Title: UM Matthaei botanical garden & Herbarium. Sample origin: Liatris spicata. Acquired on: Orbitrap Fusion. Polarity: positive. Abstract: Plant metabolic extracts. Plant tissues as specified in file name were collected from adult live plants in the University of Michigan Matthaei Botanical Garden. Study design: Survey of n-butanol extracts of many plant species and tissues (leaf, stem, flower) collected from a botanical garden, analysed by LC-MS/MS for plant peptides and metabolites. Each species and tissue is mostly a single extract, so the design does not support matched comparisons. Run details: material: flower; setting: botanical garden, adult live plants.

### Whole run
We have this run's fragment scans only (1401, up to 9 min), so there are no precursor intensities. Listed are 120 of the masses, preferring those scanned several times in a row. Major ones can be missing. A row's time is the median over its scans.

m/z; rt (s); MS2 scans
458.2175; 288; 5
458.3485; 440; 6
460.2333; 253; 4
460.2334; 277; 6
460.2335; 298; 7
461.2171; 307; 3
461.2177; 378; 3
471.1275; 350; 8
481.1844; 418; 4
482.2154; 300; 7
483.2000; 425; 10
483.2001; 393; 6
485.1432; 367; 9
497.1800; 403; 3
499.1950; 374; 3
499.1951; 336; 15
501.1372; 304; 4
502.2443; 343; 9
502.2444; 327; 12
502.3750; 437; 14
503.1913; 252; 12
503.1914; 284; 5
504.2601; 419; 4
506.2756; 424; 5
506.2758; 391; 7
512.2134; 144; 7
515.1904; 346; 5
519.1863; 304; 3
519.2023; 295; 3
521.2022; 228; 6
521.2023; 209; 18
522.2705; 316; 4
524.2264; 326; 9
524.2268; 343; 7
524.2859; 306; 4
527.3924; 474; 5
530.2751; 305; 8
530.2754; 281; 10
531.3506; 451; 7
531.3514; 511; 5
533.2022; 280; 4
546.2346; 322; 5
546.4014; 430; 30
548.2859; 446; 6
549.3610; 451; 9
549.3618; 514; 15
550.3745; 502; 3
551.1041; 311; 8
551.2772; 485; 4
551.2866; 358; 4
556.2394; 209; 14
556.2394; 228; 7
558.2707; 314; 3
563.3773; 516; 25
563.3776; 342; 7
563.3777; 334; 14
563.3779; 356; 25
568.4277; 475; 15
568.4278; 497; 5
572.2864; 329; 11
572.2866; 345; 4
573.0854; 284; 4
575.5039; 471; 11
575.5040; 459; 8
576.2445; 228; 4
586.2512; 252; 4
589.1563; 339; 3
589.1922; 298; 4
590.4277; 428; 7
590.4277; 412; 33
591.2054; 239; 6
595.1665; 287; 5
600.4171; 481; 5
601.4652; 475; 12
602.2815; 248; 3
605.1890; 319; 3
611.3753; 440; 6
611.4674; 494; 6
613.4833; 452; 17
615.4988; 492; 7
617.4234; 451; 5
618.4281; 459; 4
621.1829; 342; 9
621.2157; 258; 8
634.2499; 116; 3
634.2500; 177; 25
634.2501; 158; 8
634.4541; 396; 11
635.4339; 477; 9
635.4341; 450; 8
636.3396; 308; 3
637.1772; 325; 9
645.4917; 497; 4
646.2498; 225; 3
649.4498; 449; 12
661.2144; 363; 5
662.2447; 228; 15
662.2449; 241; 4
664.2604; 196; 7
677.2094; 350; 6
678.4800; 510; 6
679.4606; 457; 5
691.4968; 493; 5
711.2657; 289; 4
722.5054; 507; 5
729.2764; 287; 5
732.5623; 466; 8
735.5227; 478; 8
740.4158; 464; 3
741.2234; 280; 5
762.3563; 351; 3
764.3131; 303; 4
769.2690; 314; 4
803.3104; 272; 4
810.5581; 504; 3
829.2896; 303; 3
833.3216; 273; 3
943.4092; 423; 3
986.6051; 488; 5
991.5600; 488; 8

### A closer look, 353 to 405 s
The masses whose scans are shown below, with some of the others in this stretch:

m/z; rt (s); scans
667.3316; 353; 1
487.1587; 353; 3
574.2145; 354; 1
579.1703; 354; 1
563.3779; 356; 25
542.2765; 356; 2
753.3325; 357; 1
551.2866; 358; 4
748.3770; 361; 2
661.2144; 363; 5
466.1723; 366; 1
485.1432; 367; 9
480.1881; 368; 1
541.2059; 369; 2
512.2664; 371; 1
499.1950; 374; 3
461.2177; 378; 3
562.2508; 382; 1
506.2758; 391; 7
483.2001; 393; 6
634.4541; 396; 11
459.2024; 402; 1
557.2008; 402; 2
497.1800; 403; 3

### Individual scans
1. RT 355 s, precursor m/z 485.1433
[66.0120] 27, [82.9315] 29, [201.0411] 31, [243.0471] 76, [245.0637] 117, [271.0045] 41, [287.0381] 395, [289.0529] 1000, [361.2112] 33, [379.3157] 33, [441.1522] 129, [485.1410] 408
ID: Likely formula C23H26O10 ([M+Na]+, ion C23H26NaO10+). Estimated probability 0.98.
Assigned peaks:
  485.1410 = C23H26NaO10+ (precursor)
  441.1522 = C22H26NaO8+ (CO2 lost)
  289.0529 = C9H14NaO9+ (C14H12O lost)
  287.0381 = C9H12NaO9+ (C14H14O lost)
  245.0637 = C8H14NaO7+
  243.0471 = C8H12NaO7+
Possible structures for C23H26O10 [M+Na]+ (probability):
  CC#CC#CC#CC=CC=CC(CCO)OC1OC(COC(=O)CC(=O)O)C(O)C(O)C1O (in silico), p=13%
  none of these, p=87%

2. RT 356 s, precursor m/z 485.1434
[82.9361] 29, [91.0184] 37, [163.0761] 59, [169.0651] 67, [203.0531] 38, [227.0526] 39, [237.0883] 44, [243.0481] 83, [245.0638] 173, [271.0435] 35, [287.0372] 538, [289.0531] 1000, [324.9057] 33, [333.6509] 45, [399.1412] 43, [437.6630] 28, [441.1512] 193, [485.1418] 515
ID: Likely formula C23H26O10 ([M+Na]+, ion C23H26NaO10+). Estimated probability 0.99.
Assigned peaks:
  485.1418 = C23H26NaO10+ (precursor)
  441.1512 = C22H26NaO8+ (CO2 lost)
  399.1412 = C20H24NaO7+ (C3H2O3 lost)
  289.0531 = C9H14NaO9+ (C14H12O lost)
  287.0372 = C9H12NaO9+ (C14H14O lost)
  245.0638 = C8H14NaO7+
  243.0481 = C8H12NaO7+
  237.0883 = C14H14NaO2+
  169.0651 = C12H9O+
  163.0761 = C10H11O2+
Possible structures for C23H26O10 [M+Na]+ (probability):
  CC#CC#CC#CC=CC=CC(CCO)OC1OC(COC(=O)CC(=O)O)C(O)C(O)C1O (in silico), p=13%
  none of these, p=87%

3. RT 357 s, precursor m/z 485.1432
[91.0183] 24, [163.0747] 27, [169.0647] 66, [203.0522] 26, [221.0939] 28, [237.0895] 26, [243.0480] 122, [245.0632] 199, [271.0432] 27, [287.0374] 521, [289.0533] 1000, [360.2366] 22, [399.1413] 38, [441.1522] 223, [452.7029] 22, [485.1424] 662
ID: Likely formula C23H26O10 ([M+Na]+, ion C23H26NaO10+). Estimated probability 0.99.
Assigned peaks:
  485.1424 = C23H26NaO10+ (precursor)
  441.1522 = C22H26NaO8+ (CO2 lost)
  289.0533 = C9H14NaO9+ (C14H12O lost)
  287.0374 = C9H12NaO9+ (C14H14O lost)
  245.0632 = C8H14NaO7+
  243.0480 = C8H12NaO7+
  169.0647 = C12H9O+
Possible structures for C23H26O10 [M+Na]+ (probability):
  CC#CC#CC#CC=CC=CC(CCO)OC1OC(COC(=O)CC(=O)O)C(O)C(O)C1O (in silico), p=13%
  none of these, p=87%

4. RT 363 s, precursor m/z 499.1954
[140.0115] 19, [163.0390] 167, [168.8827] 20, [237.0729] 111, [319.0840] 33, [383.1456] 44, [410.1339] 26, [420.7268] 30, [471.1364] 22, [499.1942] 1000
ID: Likely formula C25H32O9 ([M+Na]+, ion C25H32NaO9+). Estimated probability 0.87. Class: Prenol lipids. This scan alone may not settle the call.
Assigned peaks:
  499.1942 = C25H32NaO9+ (precursor)
  410.1339 = C21H23NaO7+•
  383.1456 = C20H24NaO6+ (C5H8O3 lost)
  237.0729 = C10H14NaO5+
  163.0390 = C9H7O3+
  140.0115 = C6H4O4+•

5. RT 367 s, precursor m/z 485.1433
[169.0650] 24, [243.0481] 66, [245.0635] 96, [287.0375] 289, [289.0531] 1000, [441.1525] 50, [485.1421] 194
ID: Likely formula C23H26O10 ([M+Na]+, ion C23H26NaO10+). Estimated probability 0.99.
Assigned peaks:
  485.1421 = C23H26NaO10+ (precursor)
  441.1525 = C22H26NaO8+ (CO2 lost)
  289.0531 = C9H14NaO9+ (C14H12O lost)
  287.0375 = C9H12NaO9+ (C14H14O lost)
  245.0635 = C8H14NaO7+
  243.0481 = C8H12NaO7+
Possible structures for C23H26O10 [M+Na]+ (probability):
  CC#CC#CC#CC=CC=CC(CCO)OC1OC(COC(=O)CC(=O)O)C(O)C(O)C1O (in silico), p=13%
  none of these, p=87%

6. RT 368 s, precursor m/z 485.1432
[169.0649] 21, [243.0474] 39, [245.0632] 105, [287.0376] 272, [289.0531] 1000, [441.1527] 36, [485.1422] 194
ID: Likely formula C23H26O10 ([M+Na]+, ion C23H26NaO10+). Estimated probability 0.99.
Assigned peaks:
  485.1422 = C23H26NaO10+ (precursor)
  289.0531 = C9H14NaO9+ (C14H12O lost)
  287.0376 = C9H12NaO9+ (C14H14O lost)
  245.0632 = C8H14NaO7+
Possible structures for C23H26O10 [M+Na]+ (probability):
  CC#CC#CC#CC=CC=CC(CCO)OC1OC(COC(=O)CC(=O)O)C(O)C(O)C1O (in silico), p=13%
  none of these, p=87%

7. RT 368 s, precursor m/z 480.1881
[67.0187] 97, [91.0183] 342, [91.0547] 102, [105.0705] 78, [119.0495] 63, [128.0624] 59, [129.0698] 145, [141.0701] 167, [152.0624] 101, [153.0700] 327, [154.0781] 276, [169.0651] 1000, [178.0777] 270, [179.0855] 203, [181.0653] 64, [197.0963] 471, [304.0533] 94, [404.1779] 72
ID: This mass peaks at the same time as that of scan 1, and together they fit one molecule, C23H26O10, as [M+Na]+ there and [M+NH4]+ here. The ion is then C23H30NO10+.
Assigned peaks:
  197.0963 = C14H13O+
  181.0653 = C13H9O+
  179.0855 = C14H11+
  178.0777 = C14H10+•
  169.0651 = C12H9O+
  154.0781 = C12H10+•
  153.0700 = C12H9+
  152.0624 = C12H8+•
  141.0701 = C11H9+
  129.0698 = C10H9+
  119.0495 = C8H7O+
  105.0705 = C8H9+
  91.0547 = C7H7+
  67.0187 = C4H3O+

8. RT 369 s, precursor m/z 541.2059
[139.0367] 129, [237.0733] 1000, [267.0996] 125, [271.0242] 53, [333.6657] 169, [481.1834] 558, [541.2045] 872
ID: Losses from the precursor: C2H4O2 to 481.1834. Tentative formulas, best first: C27H34NaO10+ 0.16. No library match.

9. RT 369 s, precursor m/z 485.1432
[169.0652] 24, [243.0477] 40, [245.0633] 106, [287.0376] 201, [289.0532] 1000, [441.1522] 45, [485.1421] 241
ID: Likely formula C23H26O10 ([M+Na]+, ion C23H26NaO10+). Estimated probability 0.99.
Assigned peaks:
  485.1421 = C23H26NaO10+ (precursor)
  441.1522 = C22H26NaO8+ (CO2 lost)
  289.0532 = C9H14NaO9+ (C14H12O lost)
  287.0376 = C9H12NaO9+ (C14H14O lost)
  245.0633 = C8H14NaO7+
Possible structures for C23H26O10 [M+Na]+ (probability):
  CC#CC#CC#CC=CC=CC(CCO)OC1OC(COC(=O)CC(=O)O)C(O)C(O)C1O (in silico), p=13%
  none of these, p=87%

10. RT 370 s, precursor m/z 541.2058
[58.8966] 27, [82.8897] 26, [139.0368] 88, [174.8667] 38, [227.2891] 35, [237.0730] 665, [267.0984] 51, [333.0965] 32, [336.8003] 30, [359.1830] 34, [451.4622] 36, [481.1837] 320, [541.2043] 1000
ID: Losses from the precursor: C2H4O2 to 481.1837. Tentative formulas, best first: C27H34NaO10+ 0.19. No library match.

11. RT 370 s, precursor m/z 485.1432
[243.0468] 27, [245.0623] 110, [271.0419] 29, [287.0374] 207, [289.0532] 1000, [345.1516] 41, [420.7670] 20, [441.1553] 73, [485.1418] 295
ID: Likely formula C23H26O10 ([M+Na]+, ion C23H26NaO10+). Estimated probability 0.98.
Assigned peaks:
  485.1418 = C23H26NaO10+ (precursor)
  289.0532 = C9H14NaO9+ (C14H12O lost)
  287.0374 = C9H12NaO9+ (C14H14O lost)
  245.0623 = C8H14NaO7+
Possible structures for C23H26O10 [M+Na]+ (probability):
  CC#CC#CC#CC=CC=CC(CCO)OC1OC(COC(=O)CC(=O)O)C(O)C(O)C1O (in silico), p=13%
  none of these, p=87%

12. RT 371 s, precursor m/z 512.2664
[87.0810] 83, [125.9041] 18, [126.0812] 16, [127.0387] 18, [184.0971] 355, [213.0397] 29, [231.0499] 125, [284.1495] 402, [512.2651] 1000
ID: Small ions: 87.0810 C5H11O+. Tentative formulas, best first: C26H42NO7S+ 0.29; C29H38NO7+ 0.19. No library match.

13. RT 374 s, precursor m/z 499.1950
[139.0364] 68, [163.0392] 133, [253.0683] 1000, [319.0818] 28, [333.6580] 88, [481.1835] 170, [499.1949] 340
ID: Likely formula C25H32O9 ([M+Na]+, ion C25H32NaO9+). Estimated probability 0.99. Class: Prenol lipids.
Assigned peaks:
  499.1949 = C25H32NaO9+ (precursor)
  481.1835 = C25H30NaO8+ (H2O lost)
  253.0683 = C10H14NaO6+
  163.0392 = C9H7O3+
  139.0364 = C5H8NaO3+

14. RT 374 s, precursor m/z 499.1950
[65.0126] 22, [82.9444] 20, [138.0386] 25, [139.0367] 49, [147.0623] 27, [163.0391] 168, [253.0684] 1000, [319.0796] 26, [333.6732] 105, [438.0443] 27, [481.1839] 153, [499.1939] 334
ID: Likely formula C25H32O9 ([M+Na]+, ion C25H32NaO9+). Estimated probability 0.98. Class: Prenol lipids.
Assigned peaks:
  499.1939 = C25H32NaO9+ (precursor)
  481.1839 = C25H30NaO8+ (H2O lost)
  253.0684 = C10H14NaO6+
  163.0391 = C9H7O3+
  139.0367 = C5H8NaO3+

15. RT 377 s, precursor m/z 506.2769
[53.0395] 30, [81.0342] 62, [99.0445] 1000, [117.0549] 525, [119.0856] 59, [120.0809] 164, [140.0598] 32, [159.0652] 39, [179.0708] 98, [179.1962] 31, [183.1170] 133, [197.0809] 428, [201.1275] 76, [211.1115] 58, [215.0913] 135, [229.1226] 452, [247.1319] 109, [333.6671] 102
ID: Likely formula C27H36O8 ([M+NH4]+, ion C27H40NO8+). Estimated probability 0.97.
Assigned peaks:
  247.1319 = C15H19O3+
  229.1226 = C15H17O2+
  215.0913 = C10H15O5+
  211.1115 = C15H15O+
  201.1275 = C14H17O+
  197.0809 = C10H13O4+
  183.1170 = C14H15+
  179.0708 = C10H11O3+
  119.0856 = C9H11+
  117.0549 = C5H9O3+
  99.0445 = C5H7O2+
  81.0342 = C5H5O+

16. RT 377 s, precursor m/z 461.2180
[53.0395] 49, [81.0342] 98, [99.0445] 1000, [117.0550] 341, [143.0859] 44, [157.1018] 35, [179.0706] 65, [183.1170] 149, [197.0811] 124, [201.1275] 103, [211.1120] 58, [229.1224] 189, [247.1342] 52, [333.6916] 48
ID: Likely formula C25H32O8 ([M+H]+, ion C25H33O8+). Estimated probability 0.92. Class: Prenol lipids.
Assigned peaks:
  247.1342 = C15H19O3+
  229.1224 = C15H17O2+
  211.1120 = C15H15O+
  201.1275 = C14H17O+
  197.0811 = C10H13O4+
  183.1170 = C14H15+
  179.0706 = C10H11O3+
  143.0859 = C11H11+
  117.0550 = C5H9O3+
  99.0445 = C5H7O2+
  81.0342 = C5H5O+
  53.0395 = C4H5+

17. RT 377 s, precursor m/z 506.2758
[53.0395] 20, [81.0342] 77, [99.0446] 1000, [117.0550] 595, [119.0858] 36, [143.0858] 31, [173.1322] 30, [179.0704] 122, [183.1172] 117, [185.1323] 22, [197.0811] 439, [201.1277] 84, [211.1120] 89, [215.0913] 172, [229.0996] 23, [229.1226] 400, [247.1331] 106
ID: Likely formula C27H36O8 ([M+NH4]+, ion C27H40NO8+). Estimated probability 0.98.
Assigned peaks:
  247.1331 = C15H19O3+
  229.1226 = C15H17O2+
  215.0913 = C10H15O5+
  211.1120 = C15H15O+
  201.1277 = C14H17O+
  197.0811 = C10H13O4+
  183.1172 = C14H15+
  179.0704 = C10H11O3+
  117.0550 = C5H9O3+
  99.0446 = C5H7O2+
  81.0342 = C5H5O+

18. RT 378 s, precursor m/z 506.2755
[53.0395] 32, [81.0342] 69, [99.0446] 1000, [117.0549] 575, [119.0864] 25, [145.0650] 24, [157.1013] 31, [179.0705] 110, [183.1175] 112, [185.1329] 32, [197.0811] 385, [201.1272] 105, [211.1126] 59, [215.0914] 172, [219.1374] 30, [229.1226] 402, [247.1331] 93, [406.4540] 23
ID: Likely formula C27H36O8 ([M+NH4]+, ion C27H40NO8+). Estimated probability 0.98.
Assigned peaks:
  247.1331 = C15H19O3+
  229.1226 = C15H17O2+
  215.0914 = C10H15O5+
  211.1126 = C15H15O+
  201.1272 = C14H17O+
  197.0811 = C10H13O4+
  183.1175 = C14H15+
  179.0705 = C10H11O3+
  117.0549 = C5H9O3+
  99.0446 = C5H7O2+
  81.0342 = C5H5O+

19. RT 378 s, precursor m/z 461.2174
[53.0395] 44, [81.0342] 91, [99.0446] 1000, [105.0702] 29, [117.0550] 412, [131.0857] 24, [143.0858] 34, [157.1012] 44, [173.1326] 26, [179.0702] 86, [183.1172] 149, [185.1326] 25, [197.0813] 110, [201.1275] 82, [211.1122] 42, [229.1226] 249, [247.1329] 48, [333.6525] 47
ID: Likely formula C25H32O8 ([M+H]+, ion C25H33O8+). Estimated probability 0.92.
Assigned peaks:
  247.1329 = C15H19O3+
  229.1226 = C15H17O2+
  211.1122 = C15H15O+
  201.1275 = C14H17O+
  197.0813 = C10H13O4+
  183.1172 = C14H15+
  179.0702 = C10H11O3+
  157.1012 = C12H13+
  117.0550 = C5H9O3+
  99.0446 = C5H7O2+
  81.0342 = C5H5O+
  53.0395 = C4H5+

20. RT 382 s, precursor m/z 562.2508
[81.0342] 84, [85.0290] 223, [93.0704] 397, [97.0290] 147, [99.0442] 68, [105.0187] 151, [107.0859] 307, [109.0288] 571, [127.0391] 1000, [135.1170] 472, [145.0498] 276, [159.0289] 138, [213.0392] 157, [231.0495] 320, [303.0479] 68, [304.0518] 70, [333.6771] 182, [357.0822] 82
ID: Likely formula C25H36O13 ([M+NH4]+, ion C25H40NO13+). Estimated probability 0.97.
Assigned peaks:
  357.0822 = C15H17O10+
  304.0518 = C7H14NO12+
  231.0495 = C9H11O7+
  213.0392 = C9H9O6+
  159.0289 = C6H7O5+
  145.0498 = C6H9O4+
  135.1170 = C10H15+
  127.0391 = C6H7O3+
  109.0288 = C6H5O2+
  107.0859 = C8H11+
  105.0187 = C3H5O4+
  99.0442 = C5H7O2+
  97.0290 = C5H5O2+
  93.0704 = C7H9+
  85.0290 = C4H5O2+
  81.0342 = C5H5O+

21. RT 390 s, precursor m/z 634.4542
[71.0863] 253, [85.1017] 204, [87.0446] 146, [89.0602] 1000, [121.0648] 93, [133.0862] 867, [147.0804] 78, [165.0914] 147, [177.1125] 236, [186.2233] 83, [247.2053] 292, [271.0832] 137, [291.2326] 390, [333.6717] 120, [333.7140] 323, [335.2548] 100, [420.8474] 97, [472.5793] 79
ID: Level 3: C33H60O10 | [M+NH4]+ | Nonoxynol-9 or isomer | C(COCCO)OCCOCCOCCOCCOCCOCCOCCOc1ccc(CCCCCCCCC)cc1. Compound class: Benzenoids / Phenol ethers.
Assigned peaks:
  291.2326 = C19H31O2+
  247.2053 = C17H27O+
  177.1125 = C8H17O4+
  165.0914 = C10H13O2+
  147.0804 = C10H11O+
  133.0862 = C6H13O3+
  121.0648 = C8H9O+
  89.0602 = C4H9O2+
  87.0446 = C4H7O2+
  85.1017 = C6H13+
  71.0863 = C5H11+

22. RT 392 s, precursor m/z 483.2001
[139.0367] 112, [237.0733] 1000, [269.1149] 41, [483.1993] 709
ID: Likely formula C25H32O8 ([M+Na]+, ion C25H32NaO8+). Estimated probability 0.98. Class: Prenol lipids.
Assigned peaks:
  483.1993 = C25H32NaO8+ (precursor)
  269.1149 = C15H18NaO3+
  237.0733 = C10H14NaO5+
  139.0367 = C5H8NaO3+
Possible structures for C25H32O8 [M+Na]+ (probability):
  C=C1C(=O)OC2C=C(C)C(O)CC=C(C)CC(OC(=O)C(=CC)COC(=O)C(=CC)CO)C12, p=6%
  C=C1C(=O)OC2C1C(OC(=O)C(=CC)COC(=O)C(=CC)CO)CC(C)(O)C1CC=C(C)C21 (in silico), p=5%
  none of these, p=89%

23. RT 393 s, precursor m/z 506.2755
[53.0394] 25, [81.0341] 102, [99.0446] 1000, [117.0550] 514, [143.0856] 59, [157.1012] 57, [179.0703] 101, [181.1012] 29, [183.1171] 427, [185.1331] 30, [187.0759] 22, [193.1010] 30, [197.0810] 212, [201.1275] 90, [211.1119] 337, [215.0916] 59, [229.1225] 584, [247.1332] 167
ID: Likely formula C27H36O8 ([M+NH4]+, ion C27H40NO8+). Estimated probability 0.98.
Assigned peaks:
  247.1332 = C15H19O3+
  229.1225 = C15H17O2+
  215.0916 = C10H15O5+
  211.1119 = C15H15O+
  201.1275 = C14H17O+
  197.0810 = C10H13O4+
  183.1171 = C14H15+
  179.0703 = C10H11O3+
  157.1012 = C12H13+
  143.0856 = C11H11+
  117.0550 = C5H9O3+
  99.0446 = C5H7O2+
  81.0341 = C5H5O+

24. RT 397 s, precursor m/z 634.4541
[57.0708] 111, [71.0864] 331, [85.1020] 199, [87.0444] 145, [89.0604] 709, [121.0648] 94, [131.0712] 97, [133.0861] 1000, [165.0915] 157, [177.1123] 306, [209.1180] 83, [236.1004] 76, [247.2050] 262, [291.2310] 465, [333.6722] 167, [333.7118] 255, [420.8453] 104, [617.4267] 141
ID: Level 3: C33H60O10 | [M+NH4]+ | Nonoxynol-9 or isomer | CCCCCCCCCc1ccc(OCCOCCOCCOCCOCCOCCOCCOCCOCCO)cc1.
Assigned peaks:
  617.4267 = C33H61O10+ (NH3 lost)
  291.2310 = C19H31O2+
  247.2050 = C17H27O+
  209.1180 = C12H17O3+
  177.1123 = C8H17O4+
  165.0915 = C10H13O2+
  133.0861 = C6H13O3+
  131.0712 = C6H11O3+
  121.0648 = C8H9O+
  89.0604 = C4H9O2+
  87.0444 = C4H7O2+
  85.1020 = C6H13+
  71.0864 = C5H11+
  57.0708 = C4H9+

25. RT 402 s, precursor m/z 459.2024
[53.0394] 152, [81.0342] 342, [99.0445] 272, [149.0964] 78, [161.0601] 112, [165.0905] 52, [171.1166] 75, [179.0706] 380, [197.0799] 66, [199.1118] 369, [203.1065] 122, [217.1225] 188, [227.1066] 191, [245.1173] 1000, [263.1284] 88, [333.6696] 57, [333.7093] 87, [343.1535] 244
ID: Ion formula probably C25H31O8+. Estimated probability 0.67. Class: Prenol lipids.
Assigned peaks:
  343.1535 = C20H23O5+ (C5H8O3 lost)
  263.1284 = C15H19O4+ (C10H12O4 lost)
  245.1173 = C15H17O3+
  227.1066 = C15H15O2+
  217.1225 = C14H17O2+
  203.1065 = C13H15O2+
  199.1118 = C14H15O+
  179.0706 = C10H11O3+
  171.1166 = C13H15+
  165.0905 = C10H13O2+
  161.0601 = C10H9O2+
  149.0964 = C10H13O+
  99.0445 = C5H7O2+
  81.0342 = C5H5O+
  53.0394 = C4H5+

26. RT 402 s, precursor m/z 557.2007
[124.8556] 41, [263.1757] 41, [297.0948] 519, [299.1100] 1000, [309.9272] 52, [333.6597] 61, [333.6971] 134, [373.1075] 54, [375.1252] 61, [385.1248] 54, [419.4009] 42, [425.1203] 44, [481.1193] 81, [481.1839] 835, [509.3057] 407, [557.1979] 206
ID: Ion formula probably C27H34NaO11+. Another ion of the same compound would help confirm this. Estimated probability 0.82.
Assigned peaks:
  557.1979 = C27H34NaO11+ (precursor)
  425.1203 = C21H22NaO8+ (C6H12O3 lost)
  385.1248 = C19H22NaO7+ (C8H12O4 lost)
  375.1252 = C14H24NaO10+ (C13H10O lost)
  299.1100 = C12H20NaO7+
  297.0948 = C12H18NaO7+

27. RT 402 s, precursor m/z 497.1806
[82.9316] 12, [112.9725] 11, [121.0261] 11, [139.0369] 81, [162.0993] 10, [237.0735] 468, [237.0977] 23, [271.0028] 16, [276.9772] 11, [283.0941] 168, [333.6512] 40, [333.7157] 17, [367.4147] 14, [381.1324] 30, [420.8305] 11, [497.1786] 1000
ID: Ion formula probably C27H29O9+. This scan alone may not settle the call.

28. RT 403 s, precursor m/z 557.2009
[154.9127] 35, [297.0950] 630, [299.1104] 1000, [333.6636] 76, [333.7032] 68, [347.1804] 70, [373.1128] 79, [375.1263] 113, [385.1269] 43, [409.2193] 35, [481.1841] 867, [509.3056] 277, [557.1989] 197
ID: Ion formula probably C27H34NaO11+. Another ion of the same compound would help confirm this. Estimated probability 0.70.
Assigned peaks:
  557.1989 = C27H34NaO11+ (precursor)
  375.1263 = C14H24NaO10+ (C13H10O lost)
  299.1104 = C12H20NaO7+
  297.0950 = C12H18NaO7+

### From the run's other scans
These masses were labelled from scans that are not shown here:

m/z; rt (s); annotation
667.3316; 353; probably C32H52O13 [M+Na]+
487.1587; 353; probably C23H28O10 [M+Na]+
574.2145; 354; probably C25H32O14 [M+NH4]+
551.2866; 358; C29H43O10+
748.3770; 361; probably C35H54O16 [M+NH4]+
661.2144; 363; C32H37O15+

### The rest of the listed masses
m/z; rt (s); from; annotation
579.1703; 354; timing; probably [M+Na]+ of the molecule that gives 574.2145 (C25H32O14)
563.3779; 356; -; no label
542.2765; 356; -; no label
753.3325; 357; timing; probably [M+Na]+ of the molecule that gives 748.3770 (C35H54O16)
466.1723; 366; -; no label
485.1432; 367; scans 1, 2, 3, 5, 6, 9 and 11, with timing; probably [M+Na]+ of the molecule that gives 480.1881 (C23H26O10)
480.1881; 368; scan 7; probably C23H26O10 [M+NH4]+
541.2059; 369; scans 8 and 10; no label
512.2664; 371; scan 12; no label
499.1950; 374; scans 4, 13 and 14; probably C25H32O9 [M+Na]+
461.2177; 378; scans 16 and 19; probably C25H32O8 [M+H]+
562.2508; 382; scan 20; probably C25H36O13 [M+NH4]+
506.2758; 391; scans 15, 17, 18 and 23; probably C27H36O8 [M+NH4]+
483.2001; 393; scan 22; probably C25H32O8 [M+Na]+
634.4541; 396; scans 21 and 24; tentatively Nonoxynol-9 or an isomer, C33H60O10 [M+NH4]+, usually a lab contaminant
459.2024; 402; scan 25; tentatively C25H31O8+
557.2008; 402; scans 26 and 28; tentatively C27H34NaO11+
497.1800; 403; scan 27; tentatively C27H29O9+

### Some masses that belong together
- At 354 s, 2 masses probably come from one molecule, C25H32O14: 574.2145 [M+NH4]+ and 579.1703 [M+Na]+.
- At 361 s, 2 masses probably come from one molecule, C35H54O16: 748.3770 [M+NH4]+ and 753.3325 [M+Na]+.
- At 368 s, 2 masses probably come from one molecule, C23H26O10: 480.1881 [M+NH4]+ and 485.1432 [M+Na]+.